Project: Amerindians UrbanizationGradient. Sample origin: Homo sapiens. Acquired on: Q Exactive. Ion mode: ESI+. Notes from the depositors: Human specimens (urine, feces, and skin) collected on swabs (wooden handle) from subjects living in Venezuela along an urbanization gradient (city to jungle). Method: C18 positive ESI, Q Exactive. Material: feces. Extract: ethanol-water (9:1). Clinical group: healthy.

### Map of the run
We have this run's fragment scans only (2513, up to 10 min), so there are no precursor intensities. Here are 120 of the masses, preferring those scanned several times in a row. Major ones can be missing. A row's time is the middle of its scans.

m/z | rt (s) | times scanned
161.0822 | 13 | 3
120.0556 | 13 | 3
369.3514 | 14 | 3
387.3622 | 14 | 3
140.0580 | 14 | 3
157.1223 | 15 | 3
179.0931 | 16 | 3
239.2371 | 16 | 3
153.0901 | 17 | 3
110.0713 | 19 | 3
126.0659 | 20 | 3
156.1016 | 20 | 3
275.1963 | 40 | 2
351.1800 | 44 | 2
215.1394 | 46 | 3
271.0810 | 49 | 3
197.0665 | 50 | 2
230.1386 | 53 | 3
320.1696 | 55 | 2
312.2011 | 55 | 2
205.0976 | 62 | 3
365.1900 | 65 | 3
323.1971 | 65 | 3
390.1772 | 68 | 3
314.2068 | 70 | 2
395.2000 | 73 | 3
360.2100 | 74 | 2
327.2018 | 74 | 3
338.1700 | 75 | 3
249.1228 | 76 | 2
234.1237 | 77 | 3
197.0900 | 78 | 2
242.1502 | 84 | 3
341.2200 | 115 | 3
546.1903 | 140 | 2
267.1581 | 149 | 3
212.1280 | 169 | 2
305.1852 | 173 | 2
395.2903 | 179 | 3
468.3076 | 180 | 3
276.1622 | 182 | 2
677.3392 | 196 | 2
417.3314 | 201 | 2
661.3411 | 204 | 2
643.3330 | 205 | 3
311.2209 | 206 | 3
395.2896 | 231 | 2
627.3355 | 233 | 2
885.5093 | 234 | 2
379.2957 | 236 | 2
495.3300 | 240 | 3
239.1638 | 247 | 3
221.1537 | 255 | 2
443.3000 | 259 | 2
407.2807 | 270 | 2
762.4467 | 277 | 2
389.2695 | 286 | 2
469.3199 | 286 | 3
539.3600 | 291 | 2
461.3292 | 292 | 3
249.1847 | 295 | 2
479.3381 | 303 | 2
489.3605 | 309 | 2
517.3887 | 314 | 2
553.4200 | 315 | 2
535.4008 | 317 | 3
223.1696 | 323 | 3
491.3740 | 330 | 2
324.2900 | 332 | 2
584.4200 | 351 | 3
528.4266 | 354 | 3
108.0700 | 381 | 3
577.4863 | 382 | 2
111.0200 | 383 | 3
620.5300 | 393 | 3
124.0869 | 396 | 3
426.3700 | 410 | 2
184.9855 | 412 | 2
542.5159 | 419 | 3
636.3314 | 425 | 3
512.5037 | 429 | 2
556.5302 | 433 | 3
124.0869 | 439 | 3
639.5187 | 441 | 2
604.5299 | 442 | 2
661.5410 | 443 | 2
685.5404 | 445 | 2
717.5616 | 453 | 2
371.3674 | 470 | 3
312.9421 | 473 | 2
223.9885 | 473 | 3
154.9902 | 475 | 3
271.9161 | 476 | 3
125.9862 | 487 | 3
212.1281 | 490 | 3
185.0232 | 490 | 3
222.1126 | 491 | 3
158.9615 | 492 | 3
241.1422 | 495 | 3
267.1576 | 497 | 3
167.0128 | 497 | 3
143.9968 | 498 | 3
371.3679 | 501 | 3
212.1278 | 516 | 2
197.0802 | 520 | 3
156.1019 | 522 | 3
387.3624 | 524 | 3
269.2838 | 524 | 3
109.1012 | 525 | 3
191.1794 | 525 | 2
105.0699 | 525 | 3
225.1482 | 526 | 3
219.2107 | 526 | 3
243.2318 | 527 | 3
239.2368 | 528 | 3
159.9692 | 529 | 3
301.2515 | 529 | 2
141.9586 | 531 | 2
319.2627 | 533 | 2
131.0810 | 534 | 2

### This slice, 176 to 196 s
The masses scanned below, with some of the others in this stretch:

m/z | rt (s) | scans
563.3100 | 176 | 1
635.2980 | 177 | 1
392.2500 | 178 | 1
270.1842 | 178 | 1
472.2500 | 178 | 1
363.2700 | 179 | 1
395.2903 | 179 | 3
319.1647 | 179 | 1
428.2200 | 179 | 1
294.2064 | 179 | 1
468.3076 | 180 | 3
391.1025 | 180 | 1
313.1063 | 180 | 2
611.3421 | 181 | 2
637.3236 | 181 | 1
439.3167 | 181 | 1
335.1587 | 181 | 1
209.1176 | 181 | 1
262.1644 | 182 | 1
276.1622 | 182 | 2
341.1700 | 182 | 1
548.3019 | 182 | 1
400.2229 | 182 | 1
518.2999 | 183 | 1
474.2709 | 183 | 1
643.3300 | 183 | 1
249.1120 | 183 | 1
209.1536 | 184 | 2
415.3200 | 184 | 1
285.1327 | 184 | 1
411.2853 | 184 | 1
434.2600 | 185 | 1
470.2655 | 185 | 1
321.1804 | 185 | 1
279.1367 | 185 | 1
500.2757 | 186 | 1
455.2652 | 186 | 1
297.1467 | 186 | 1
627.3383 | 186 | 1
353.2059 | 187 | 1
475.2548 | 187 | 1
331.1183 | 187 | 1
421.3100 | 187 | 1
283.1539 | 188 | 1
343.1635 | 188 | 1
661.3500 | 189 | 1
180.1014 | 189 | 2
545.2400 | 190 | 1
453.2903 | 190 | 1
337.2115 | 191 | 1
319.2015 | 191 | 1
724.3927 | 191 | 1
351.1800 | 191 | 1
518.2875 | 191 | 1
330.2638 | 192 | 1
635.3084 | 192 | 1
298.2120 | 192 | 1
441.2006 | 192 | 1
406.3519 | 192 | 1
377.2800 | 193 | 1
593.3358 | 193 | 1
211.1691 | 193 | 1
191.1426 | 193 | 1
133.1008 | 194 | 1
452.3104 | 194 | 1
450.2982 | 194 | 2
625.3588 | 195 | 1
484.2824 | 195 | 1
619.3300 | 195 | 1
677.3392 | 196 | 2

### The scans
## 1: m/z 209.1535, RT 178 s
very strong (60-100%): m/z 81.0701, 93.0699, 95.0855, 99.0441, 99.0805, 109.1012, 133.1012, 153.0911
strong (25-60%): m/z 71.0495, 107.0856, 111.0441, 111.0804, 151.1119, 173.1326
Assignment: The ion is C13H21O2+. Estimated probability 1.00.
Peak assignments: 71.0495 C4H7O+ | 81.0701 C6H9+ | 93.0699 C7H9+ | 95.0855 C7H11+ | 99.0441 C5H7O2+ | 99.0805 C6H11O+ | 107.0856 C8H11+ | 109.1012 C8H13+ | 111.0441 C6H7O2+ (C7H14 lost) | 111.0804 C7H11O+ (C6H10O lost) | 151.1119 C10H15O+ (C3H6O lost) | 153.0911 C9H13O2+ (C4H8 lost) | 173.1326 C13H17+ (2 H2O lost)

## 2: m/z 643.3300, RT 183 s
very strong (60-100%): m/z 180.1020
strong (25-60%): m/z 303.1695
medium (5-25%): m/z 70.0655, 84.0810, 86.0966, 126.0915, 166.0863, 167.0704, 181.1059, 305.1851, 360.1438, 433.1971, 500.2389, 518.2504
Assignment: Ion formula probably C33H47N4O9+. This ion alone may not settle the call. Estimated probability 0.62.
Peak assignments: 70.0655 C4H8N+ | 84.0810 C5H10N+ | 86.0966 C5H12N+ | 126.0915 C7H12NO+ | 166.0863 C9H12NO2+ | 167.0704 C9H11O3+ | 180.1020 C10H14NO2+ | 303.1695 C17H23N2O3+ | 305.1851 C17H25N2O3+ | 360.1438 C19H22NO6+ | 433.1971 C22H29N2O7+ | 500.2389 C26H34N3O7+ | 518.2504 C26H36N3O8+

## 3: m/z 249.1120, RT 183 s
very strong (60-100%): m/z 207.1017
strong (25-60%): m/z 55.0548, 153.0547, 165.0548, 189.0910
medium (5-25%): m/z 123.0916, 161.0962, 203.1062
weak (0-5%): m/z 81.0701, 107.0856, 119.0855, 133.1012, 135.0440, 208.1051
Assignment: The ion is C14H17O4+. Estimated probability 1.00.
Peak assignments: 55.0548 C4H7+ | 81.0701 C6H9+ | 153.0547 C8H9O3+ (C6H8O lost) | 161.0962 C11H13O+ (C3H4O3 lost) | 165.0548 C9H9O3+ (C5H8O lost) | 189.0910 C12H13O2+ (C2H4O2 lost) | 203.1062 C13H15O2+ (CH2O2 lost) | 207.1017 C12H15O3+ (C2H2O lost)

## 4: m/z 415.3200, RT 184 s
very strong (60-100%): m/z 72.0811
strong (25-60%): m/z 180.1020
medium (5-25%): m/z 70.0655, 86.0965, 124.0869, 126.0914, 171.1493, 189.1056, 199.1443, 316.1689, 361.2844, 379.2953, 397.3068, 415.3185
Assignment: Low-mass fragments fit 86.0965 C5H12N+, 72.0811 C4H10N+, 70.0655 C4H8N+. Often a marker: 70.0655 (proline immonium); isomers are possible.

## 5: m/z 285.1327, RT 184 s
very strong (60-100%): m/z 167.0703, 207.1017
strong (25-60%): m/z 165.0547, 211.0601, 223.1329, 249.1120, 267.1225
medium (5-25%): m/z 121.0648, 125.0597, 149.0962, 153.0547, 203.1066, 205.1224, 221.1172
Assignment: C14H21O6+; most likely C14H20O6 as [M+H]+. No structure assigned. Estimated probability 0.96.
Peak assignments: 121.0648 C8H9O+ | 125.0597 C7H9O2+ | 149.0962 C10H13O+ | 153.0547 C8H9O3+ | 165.0547 C9H9O3+ | 167.0703 C9H11O3+ | 203.1066 C13H15O2+ | 205.1224 C13H17O2+ (CH4O4 lost) | 207.1017 C12H15O3+ (C2H6O3 lost) | 211.0601 C10H11O5+ (C4H10O lost) | 221.1172 C13H17O3+ (CH2O2 + H2O lost) | 223.1329 C13H19O3+ (CH2O3 lost) | 249.1120 C14H17O4+ (2 H2O lost) | 267.1225 C14H19O5+ (H2O lost)
Ranked candidates for C14H20O6 [M+H]+: Cc1c(CCCC(C)O)oc(CCC(=O)O)c1C(=O)O (21%) | other (79%)

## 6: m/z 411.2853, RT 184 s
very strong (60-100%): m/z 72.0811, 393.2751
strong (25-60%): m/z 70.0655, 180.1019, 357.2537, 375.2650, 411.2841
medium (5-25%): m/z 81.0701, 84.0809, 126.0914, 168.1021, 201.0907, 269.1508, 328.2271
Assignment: Ion formula probably C22H39N2O5+. Estimated probability 0.89.
Peak assignments: 70.0655 C4H8N+ | 72.0811 C4H10N+ | 81.0701 C6H9+ | 84.0809 C5H10N+ | 126.0914 C7H12NO+ | 168.1021 C9H14NO2+ | 180.1019 C10H14NO2+ | 201.0907 C13H13O2+ | 269.1508 C13H21N2O4+ | 328.2271 C21H30NO2+ | 357.2537 C22H33N2O2+ (3 H2O lost) | 375.2650 C22H35N2O3+ (2 H2O lost) | 393.2751 C22H37N2O4+ (H2O lost) | 411.2841 C22H39N2O5+ precursor

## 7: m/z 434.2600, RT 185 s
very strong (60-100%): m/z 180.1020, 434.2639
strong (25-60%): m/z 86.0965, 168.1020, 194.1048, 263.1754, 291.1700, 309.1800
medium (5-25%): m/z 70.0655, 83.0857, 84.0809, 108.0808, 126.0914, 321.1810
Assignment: Low-mass fragments fit 108.0808 C7H10N+, 86.0965 C5H12N+, 84.0809 C5H10N+, 83.0857 C6H11+, 70.0655 C4H8N+. Often a marker: 86.0965 (leucine or isoleucine immonium), 84.0809 (lysine or pipecolate immonium), 70.0655 (proline immonium); isomers are possible.

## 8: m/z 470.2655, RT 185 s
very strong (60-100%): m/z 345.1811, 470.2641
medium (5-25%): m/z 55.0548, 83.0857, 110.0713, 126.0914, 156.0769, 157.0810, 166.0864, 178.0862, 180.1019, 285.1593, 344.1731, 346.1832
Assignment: Formula candidates: C26H36N3O5+, score 0.12. Low-mass fragments fit 83.0857 C6H11+, 55.0548 C4H7+.

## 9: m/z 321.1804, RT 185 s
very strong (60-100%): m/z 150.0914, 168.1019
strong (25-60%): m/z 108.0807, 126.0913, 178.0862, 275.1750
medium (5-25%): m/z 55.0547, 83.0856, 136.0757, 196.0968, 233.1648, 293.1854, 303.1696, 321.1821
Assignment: The ion is C17H25N2O4+. Estimated probability 1.00.
Peak assignments: 55.0547 C4H7+ | 83.0856 C6H11+ | 108.0807 C7H10N+ | 126.0913 C7H12NO+ | 136.0757 C8H10NO+ | 150.0914 C9H12NO+ | 168.1019 C9H14NO2+ | 178.0862 C10H12NO2+ | 196.0968 C10H14NO3+ | 233.1648 C14H21N2O+ (C3H4O3 lost) | 275.1750 C16H23N2O2+ (CH2O2 lost) | 293.1854 C16H25N2O3+ (CO lost) | 303.1696 C17H23N2O3+ (H2O lost) | 321.1821 C17H25N2O4+ precursor

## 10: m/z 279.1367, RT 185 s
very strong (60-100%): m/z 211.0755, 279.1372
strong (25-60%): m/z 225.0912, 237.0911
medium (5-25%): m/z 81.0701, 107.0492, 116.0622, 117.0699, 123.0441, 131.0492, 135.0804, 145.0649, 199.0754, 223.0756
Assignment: [M+H]+ of C19H18O2; a weak lead is Oc1ccc2cc1Oc1ccc(cc1)CCC=CC=CC2 or something close to it. Estimated probability 0.51.
Peak assignments: 81.0701 C6H9+ | 107.0492 C7H7O+ | 117.0699 C9H9+ | 123.0441 C7H7O2+ | 131.0492 C9H7O+ | 135.0804 C9H11O+ | 145.0649 C10H9O+ | 199.0754 C13H11O2+ (C6H8 lost) | 211.0755 C14H11O2+ (C5H8 lost) | 223.0756 C15H11O2+ (C4H8 lost) | 225.0912 C15H13O2+ (C4H6 lost) | 237.0911 C16H13O2+ (C3H6 lost) | 279.1372 C19H19O2+ precursor
Ranked candidates for C19H18O2 [M+H]+: Oc1ccc2cc1Oc1ccc(cc1)CCC=CC=CC2 (41%) | Oc1ccc2cc1-c1cc(ccc1O)CCC=CC=CC2 (3%) | other (56%)

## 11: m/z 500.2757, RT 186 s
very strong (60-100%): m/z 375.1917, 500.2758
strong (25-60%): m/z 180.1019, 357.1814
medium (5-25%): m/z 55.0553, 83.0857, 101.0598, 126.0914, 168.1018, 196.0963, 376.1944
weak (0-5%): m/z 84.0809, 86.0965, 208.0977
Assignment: Formula candidates: C27H38N3O6+, score 0.08. Low-mass fragments fit 83.0857 C6H11+, 55.0553 C4H7+.

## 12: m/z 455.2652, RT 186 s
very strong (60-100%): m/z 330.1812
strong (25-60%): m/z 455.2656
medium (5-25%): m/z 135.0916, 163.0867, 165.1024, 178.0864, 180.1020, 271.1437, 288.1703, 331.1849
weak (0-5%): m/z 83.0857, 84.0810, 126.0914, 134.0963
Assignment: The ion is C25H35N4O4+. Estimated probability 0.91.
Peak assignments: 83.0857 C6H11+ | 126.0914 C7H12NO+ | 135.0916 C8H11N2+ | 163.0867 C9H11N2O+ | 165.1024 C9H13N2O+ | 178.0864 C10H12NO2+ | 180.1020 C10H14NO2+ | 271.1437 C16H19N2O2+ | 288.1703 C16H22N3O2+ | 330.1812 C18H24N3O3+ | 455.2656 C25H35N4O4+ precursor

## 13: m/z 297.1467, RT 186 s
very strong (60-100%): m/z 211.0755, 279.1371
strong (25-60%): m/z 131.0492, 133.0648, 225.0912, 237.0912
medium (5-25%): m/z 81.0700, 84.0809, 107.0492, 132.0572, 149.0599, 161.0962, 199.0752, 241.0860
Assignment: C19H21O3+; most likely C19H20O3 as [M+H]+. No structure assigned. Estimated probability 0.96.
Peak assignments: 81.0700 C6H9+ | 107.0492 C7H7O+ | 131.0492 C9H7O+ | 132.0572 C9H8O+• | 133.0648 C9H9O+ | 149.0599 C9H9O2+ | 161.0962 C11H13O+ | 199.0752 C13H11O2+ (C6H10O lost) | 211.0755 C14H11O2+ (C5H10O lost) | 225.0912 C15H13O2+ (C4H8O lost) | 237.0912 C16H13O2+ (C3H8O lost) | 241.0860 C15H13O3+ (C4H8 lost) | 279.1371 C19H19O2+ (H2O lost)
Ranked candidates for C19H20O3 [M+H]+: Acerogenin L, O=C1CCCCc2ccc(cc2)Oc2cc(ccc2O)CC1 (6%) | Oc1ccc2cc1Oc1ccc(cc1)CCC(O)CCC=C2 (in silico) (4%) | other (90%)

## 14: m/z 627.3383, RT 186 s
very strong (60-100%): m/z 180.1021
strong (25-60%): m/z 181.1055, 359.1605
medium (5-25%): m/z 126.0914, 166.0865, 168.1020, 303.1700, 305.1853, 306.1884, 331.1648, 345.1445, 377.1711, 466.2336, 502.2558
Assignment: C33H47N4O8+; most likely C33H46N4O8 as [M+H]+. No structure assigned. This scan alone may not settle the call. Estimated probability 0.85.
Peak assignments: 126.0914 C7H12NO+ | 166.0865 C9H12NO2+ | 168.1020 C9H14NO2+ | 180.1021 C10H14NO2+ | 303.1700 C17H23N2O3+ | 305.1853 C17H25N2O3+ | 331.1648 C18H23N2O4+ | 345.1445 C18H21N2O5+ | 359.1605 C19H23N2O5+ | 377.1711 C19H25N2O6+ | 466.2336 C26H32N3O5+ | 502.2558 C26H36N3O7+

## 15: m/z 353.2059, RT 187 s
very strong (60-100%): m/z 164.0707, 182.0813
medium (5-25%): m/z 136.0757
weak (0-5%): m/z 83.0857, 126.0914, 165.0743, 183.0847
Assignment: Ion formula probably C18H29N2O5+. Estimated probability 0.71.
Peak assignments: 126.0914 C7H12NO+ | 136.0757 C8H10NO+ | 164.0707 C9H10NO2+ | 182.0813 C9H12NO3+

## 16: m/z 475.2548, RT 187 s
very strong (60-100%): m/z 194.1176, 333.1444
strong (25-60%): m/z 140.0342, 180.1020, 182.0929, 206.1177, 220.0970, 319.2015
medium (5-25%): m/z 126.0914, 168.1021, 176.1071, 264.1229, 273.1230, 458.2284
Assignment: C24H35N4O6+; most likely C24H31N3O6 as [M+NH4]+. No structure assigned. Estimated probability 0.78.
Peak assignments: 126.0914 C7H12NO+ | 140.0342 C6H6NO3+ | 168.1021 C9H14NO2+ | 176.1071 C11H14NO+ | 180.1020 C10H14NO2+ | 182.0929 C8H12N3O2+ | 194.1176 C11H16NO2+ | 206.1177 C12H16NO2+ | 220.0970 C12H14NO3+ | 264.1229 C14H18NO4+ | 273.1230 C15H17N2O3+ | 319.2015 C18H27N2O3+ | 333.1444 C17H21N2O5+ | 458.2284 C24H32N3O6+ (NH3 lost)

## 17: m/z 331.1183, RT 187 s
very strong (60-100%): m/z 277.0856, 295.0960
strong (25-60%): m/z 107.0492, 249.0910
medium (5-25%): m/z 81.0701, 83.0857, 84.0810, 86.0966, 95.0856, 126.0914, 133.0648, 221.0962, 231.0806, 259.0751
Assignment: C18H19O6+; most likely C18H18O6 as [M+H]+. No structure assigned. Estimated probability 0.97.
Peak assignments: 81.0701 C6H9+ | 83.0857 C6H11+ | 95.0856 C7H11+ | 107.0492 C7H7O+ | 133.0648 C9H9O+ | 221.0962 C16H13O+ | 231.0806 C17H11O+ | 249.0910 C17H13O2+ | 259.0751 C18H11O2+ | 277.0856 C18H13O3+ (3 H2O lost) | 295.0960 C18H15O4+ (2 H2O lost)

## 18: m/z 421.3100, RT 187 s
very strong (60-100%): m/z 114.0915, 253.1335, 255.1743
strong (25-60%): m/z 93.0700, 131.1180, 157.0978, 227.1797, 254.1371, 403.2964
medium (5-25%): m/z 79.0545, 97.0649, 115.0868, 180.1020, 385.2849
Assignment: Low-mass fragments fit 115.0868 C5H11N2O+, 93.0700 C7H9+, 79.0545 C6H7+.

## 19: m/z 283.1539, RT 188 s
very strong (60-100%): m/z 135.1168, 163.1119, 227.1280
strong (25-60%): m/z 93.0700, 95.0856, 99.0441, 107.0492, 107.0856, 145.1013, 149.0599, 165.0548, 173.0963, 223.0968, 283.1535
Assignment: C15H23O5+; most likely C15H22O5 as [M+H]+. No structure assigned. Estimated probability 0.77.
Peak assignments: 93.0700 C7H9+ | 95.0856 C7H11+ | 99.0441 C5H7O2+ | 107.0492 C7H7O+ | 107.0856 C8H11+ | 135.1168 C10H15+ | 145.1013 C11H13+ | 149.0599 C9H9O2+ | 163.1119 C11H15O+ | 165.0548 C9H9O3+ | 173.0963 C12H13O+ | 223.0968 C12H15O4+ (C3H8O lost) | 227.1280 C12H19O4+ (C3H4O lost) | 283.1535 C15H23O5+ precursor

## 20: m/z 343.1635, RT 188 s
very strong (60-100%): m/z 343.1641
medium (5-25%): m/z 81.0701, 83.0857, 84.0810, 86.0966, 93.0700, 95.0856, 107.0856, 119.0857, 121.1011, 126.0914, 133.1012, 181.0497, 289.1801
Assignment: C17H24N2NaO4+; most likely C17H24N2O4 as [M+Na]+. No structure assigned. This ion alone may not settle the call. Estimated probability 0.82.
Peak assignments: 81.0701 C6H9+ | 83.0857 C6H11+ | 84.0810 C5H10N+ | 86.0966 C5H12N+ | 93.0700 C7H9+ | 95.0856 C7H11+ | 107.0856 C8H11+ | 119.0857 C9H11+ | 126.0914 C7H12NO+ | 181.0497 C9H9O4+ | 343.1641 C17H24N2NaO4+ precursor

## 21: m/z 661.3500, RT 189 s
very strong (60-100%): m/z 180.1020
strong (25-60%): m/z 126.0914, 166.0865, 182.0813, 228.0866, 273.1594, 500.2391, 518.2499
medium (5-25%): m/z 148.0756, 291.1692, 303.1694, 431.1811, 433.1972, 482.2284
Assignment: Unassigned.

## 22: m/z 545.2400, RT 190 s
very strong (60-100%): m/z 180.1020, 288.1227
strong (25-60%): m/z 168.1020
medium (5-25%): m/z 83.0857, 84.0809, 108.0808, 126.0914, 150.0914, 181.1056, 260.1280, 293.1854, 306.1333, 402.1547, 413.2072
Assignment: Low-mass fragments fit 108.0808 C7H10N+, 84.0809 C5H10N+, 83.0857 C6H11+.

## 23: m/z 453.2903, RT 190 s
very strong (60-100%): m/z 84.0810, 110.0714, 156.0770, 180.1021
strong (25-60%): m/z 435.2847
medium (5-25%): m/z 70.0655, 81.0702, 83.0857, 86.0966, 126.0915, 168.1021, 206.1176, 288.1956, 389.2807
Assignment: Low-mass fragments fit 86.0966 C5H12N+, 84.0810 C5H10N+, 83.0857 C6H11+, 81.0702 C6H9+, 70.0655 C4H8N+. Often a marker: 84.0810 (lysine or pipecolate immonium); isomers are possible.

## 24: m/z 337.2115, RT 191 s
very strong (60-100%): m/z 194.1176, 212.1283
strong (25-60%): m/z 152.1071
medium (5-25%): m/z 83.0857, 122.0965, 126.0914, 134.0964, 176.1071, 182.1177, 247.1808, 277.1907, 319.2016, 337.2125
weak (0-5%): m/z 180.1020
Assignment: Ion formula probably C18H29N2O4+. This scan alone may not settle the call. Estimated probability 0.72.
Peak assignments: 83.0857 C6H11+ | 122.0965 C8H12N+ | 126.0914 C7H12NO+ | 134.0964 C9H12N+ | 152.1071 C9H14NO+ | 176.1071 C11H14NO+ | 180.1020 C10H14NO2+ | 182.1177 C10H16NO2+ | 194.1176 C11H16NO2+ | 212.1283 C11H18NO3+ | 247.1808 C15H23N2O+ (C3H6O3 lost) | 277.1907 C16H25N2O2+ (C2H4O2 lost) | 319.2016 C18H27N2O3+ (H2O lost) | 337.2125 C18H29N2O4+ precursor

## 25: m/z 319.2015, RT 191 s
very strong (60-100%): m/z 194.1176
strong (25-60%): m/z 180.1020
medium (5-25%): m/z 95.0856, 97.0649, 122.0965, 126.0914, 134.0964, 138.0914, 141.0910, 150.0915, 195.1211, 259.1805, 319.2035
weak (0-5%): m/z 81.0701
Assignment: Ion formula probably C18H27N2O3+. This ion alone may not settle the call. Estimated probability 0.59.
Peak assignments: 95.0856 C7H11+ | 97.0649 C6H9O+ | 122.0965 C8H12N+ | 126.0914 C7H12NO+ | 134.0964 C9H12N+ | 138.0914 C8H12NO+ | 141.0910 C8H13O2+ | 150.0915 C9H12NO+ | 180.1020 C10H14NO2+ | 194.1176 C11H16NO2+ | 259.1805 C16H23N2O+ (C2H4O2 lost) | 319.2035 C18H27N2O3+ precursor

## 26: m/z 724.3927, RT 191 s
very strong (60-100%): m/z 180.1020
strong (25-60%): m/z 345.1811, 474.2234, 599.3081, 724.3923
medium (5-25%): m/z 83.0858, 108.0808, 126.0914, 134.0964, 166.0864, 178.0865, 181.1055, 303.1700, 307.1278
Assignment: Ion formula probably C38H54N5O9+. Estimated probability 0.50.
Peak assignments: 83.0858 C6H11+ | 108.0808 C7H10N+ | 126.0914 C7H12NO+ | 134.0964 C9H12N+ | 166.0864 C9H12NO2+ | 178.0865 C10H12NO2+ | 180.1020 C10H14NO2+ | 303.1700 C17H23N2O3+ | 345.1811 C19H25N2O4+ | 474.2234 C24H32N3O7+ | 724.3923 C38H54N5O9+ precursor

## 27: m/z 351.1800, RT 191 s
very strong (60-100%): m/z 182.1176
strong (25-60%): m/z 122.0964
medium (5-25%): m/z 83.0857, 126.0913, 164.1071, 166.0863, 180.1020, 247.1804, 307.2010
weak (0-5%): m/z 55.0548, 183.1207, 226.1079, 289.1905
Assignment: Low-mass fragments fit 122.0964 C8H12N+, 83.0857 C6H11+.

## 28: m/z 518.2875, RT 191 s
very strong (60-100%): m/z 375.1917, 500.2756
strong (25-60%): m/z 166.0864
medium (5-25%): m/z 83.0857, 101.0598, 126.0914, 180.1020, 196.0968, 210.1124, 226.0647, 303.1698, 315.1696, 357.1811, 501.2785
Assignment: Formula candidates: C25H45NO8P+, score 0.76; C27H40N3O7+, score 0.17. Top candidate: [M+H]+ of C25H44NO8P. Under C25H45NO8P+: assigned ions: 500.2756 C25H43NO7P+, 375.1917 C18H32O6P+, 357.1811 C18H30O5P+, 210.1124 C11H16NO3+, 196.0968 C10H14NO3+, 180.1020 C10H14NO2+, 166.0864 C9H12NO2+, 126.0914 C7H12NO+, 101.0598 C5H9O2+, 83.0857 C6H11+. Losses from the precursor: H2O to 500.2756.

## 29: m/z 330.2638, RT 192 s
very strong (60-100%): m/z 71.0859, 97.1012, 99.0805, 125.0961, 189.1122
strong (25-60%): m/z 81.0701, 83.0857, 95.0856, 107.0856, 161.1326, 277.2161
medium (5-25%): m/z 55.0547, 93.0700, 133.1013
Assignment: C18H36NO4+; most likely C18H32O4 as [M+NH4]+. No structure assigned. Estimated probability 0.95. Likely class: Fatty Acyls.
Peak assignments: 55.0547 C4H7+ | 71.0859 C5H11+ | 81.0701 C6H9+ | 83.0857 C6H11+ | 93.0700 C7H9+ | 95.0856 C7H11+ | 97.1012 C7H13+ | 99.0805 C6H11O+ | 107.0856 C8H11+ | 125.0961 C8H13O+ | 161.1326 C12H17+ | 189.1122 C9H17O4+ | 277.2161 C18H29O2+ (2 H2O + NH3 lost)

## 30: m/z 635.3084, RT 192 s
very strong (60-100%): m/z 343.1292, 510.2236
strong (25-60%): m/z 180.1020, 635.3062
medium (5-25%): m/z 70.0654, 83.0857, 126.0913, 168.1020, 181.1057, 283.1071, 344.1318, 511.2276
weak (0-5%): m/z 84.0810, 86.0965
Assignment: C34H43N4O8+; most likely C34H42N4O8 as [M+H]+. No structure assigned. Estimated probability 0.95.
Peak assignments: 70.0654 C4H8N+ | 83.0857 C6H11+ | 84.0810 C5H10N+ | 86.0965 C5H12N+ | 126.0913 C7H12NO+ | 168.1020 C9H14NO2+ | 180.1020 C10H14NO2+ | 283.1071 C16H15N2O3+ | 343.1292 C18H19N2O5+ | 510.2236 C27H32N3O7+ | 635.3062 C34H43N4O8+ precursor

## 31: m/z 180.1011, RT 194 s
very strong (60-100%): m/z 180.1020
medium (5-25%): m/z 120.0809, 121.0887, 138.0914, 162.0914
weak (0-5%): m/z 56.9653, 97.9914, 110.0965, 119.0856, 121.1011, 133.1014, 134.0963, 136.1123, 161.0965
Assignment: The ion is C10H14NO2+. Estimated probability 0.99.
Peak assignments: 110.0965 C7H12N+ (C3H2O2 lost) | 119.0856 C9H11+ (CH3NO2 lost) | 120.0809 C8H10N+ (C2H4O2 lost) | 134.0963 C9H12N+ (CH2O2 lost) | 136.1123 C9H14N+ (CO2 lost) | 138.0914 C8H12NO+ (C2H2O lost) | 162.0914 C10H12NO+ (H2O lost) | 180.1020 C10H14NO2+ precursor

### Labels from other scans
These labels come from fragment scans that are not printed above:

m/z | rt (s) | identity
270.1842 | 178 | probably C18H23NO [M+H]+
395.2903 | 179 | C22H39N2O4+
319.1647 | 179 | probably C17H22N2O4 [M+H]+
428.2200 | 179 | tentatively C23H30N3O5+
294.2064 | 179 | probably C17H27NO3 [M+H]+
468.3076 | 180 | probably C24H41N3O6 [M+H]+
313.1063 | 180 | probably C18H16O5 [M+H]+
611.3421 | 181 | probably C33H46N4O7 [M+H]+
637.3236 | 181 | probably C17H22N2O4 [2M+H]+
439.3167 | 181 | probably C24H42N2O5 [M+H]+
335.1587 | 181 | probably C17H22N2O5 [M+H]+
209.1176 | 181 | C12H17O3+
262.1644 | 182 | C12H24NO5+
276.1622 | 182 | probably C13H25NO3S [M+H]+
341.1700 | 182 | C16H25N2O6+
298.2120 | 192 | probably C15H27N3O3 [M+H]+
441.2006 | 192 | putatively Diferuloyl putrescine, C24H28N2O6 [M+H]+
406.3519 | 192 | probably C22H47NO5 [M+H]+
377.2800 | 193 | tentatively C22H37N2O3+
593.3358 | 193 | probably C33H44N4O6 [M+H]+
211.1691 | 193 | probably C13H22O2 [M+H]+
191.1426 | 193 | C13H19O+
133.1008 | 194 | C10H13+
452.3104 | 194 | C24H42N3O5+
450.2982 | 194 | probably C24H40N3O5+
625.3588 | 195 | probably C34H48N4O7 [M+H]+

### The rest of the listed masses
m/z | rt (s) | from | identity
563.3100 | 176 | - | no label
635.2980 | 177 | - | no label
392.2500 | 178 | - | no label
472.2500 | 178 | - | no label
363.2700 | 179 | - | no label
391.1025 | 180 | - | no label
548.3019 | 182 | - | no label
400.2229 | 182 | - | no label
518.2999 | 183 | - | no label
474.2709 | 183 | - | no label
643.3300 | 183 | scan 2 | tentatively C33H47N4O9+
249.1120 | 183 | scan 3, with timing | probably [M+H-2H2O]+ of the molecule that gives 285.1327 (C14H20O6)
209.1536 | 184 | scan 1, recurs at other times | C13H21O2+ (perhaps background, or a peak's tail)
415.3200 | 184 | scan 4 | no label
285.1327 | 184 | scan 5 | probably C14H20O6 [M+H]+
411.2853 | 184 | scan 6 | tentatively C22H39N2O5+
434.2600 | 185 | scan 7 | no label
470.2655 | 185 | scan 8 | no label
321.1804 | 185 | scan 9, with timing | probably [M+H]+ of the molecule that gives 343.1635 (C17H24N2O4)
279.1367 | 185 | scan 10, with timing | tentatively Oc1ccc2cc1Oc1ccc(cc1)CCC=CC=CC2 or an isomer, C19H18O2 [M+H]+, though it may just be [M+H-H2O]+ of the molecule that gives 297.1467 (C19H20O3)
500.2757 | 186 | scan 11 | no label
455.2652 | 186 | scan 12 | C25H35N4O4+
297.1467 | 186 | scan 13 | probably C19H20O3 [M+H]+
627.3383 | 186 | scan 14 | probably C33H46N4O8 [M+H]+
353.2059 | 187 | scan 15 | tentatively C18H29N2O5+
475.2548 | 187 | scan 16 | probably C24H31N3O6 [M+NH4]+
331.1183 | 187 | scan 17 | probably C18H18O6 [M+H]+
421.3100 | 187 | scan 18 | no label
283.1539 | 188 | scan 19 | probably C15H22O5 [M+H]+
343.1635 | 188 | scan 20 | probably C17H24N2O4 [M+Na]+
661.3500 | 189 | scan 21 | no label
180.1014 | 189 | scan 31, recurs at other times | C10H14NO2+ (perhaps background, or a peak's tail)
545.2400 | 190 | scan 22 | no label
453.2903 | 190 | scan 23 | no label
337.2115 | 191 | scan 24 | tentatively C18H29N2O4+
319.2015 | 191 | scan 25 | tentatively C18H27N2O3+
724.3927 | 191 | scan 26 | tentatively C38H54N5O9+
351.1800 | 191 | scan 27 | no label
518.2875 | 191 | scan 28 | no label
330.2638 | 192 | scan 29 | probably C18H32O4 [M+NH4]+
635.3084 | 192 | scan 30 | probably C34H42N4O8 [M+H]+
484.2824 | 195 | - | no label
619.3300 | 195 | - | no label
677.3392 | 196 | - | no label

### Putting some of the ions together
- At 184 s, 2 masses probably come from one molecule, C14H20O6: 285.1327 [M+H]+ and 249.1120 [M+H-2H2O]+.
- At 188 s, 2 masses probably come from one molecule, C17H24N2O4: 343.1635 [M+Na]+ and 321.1804 [M+H]+.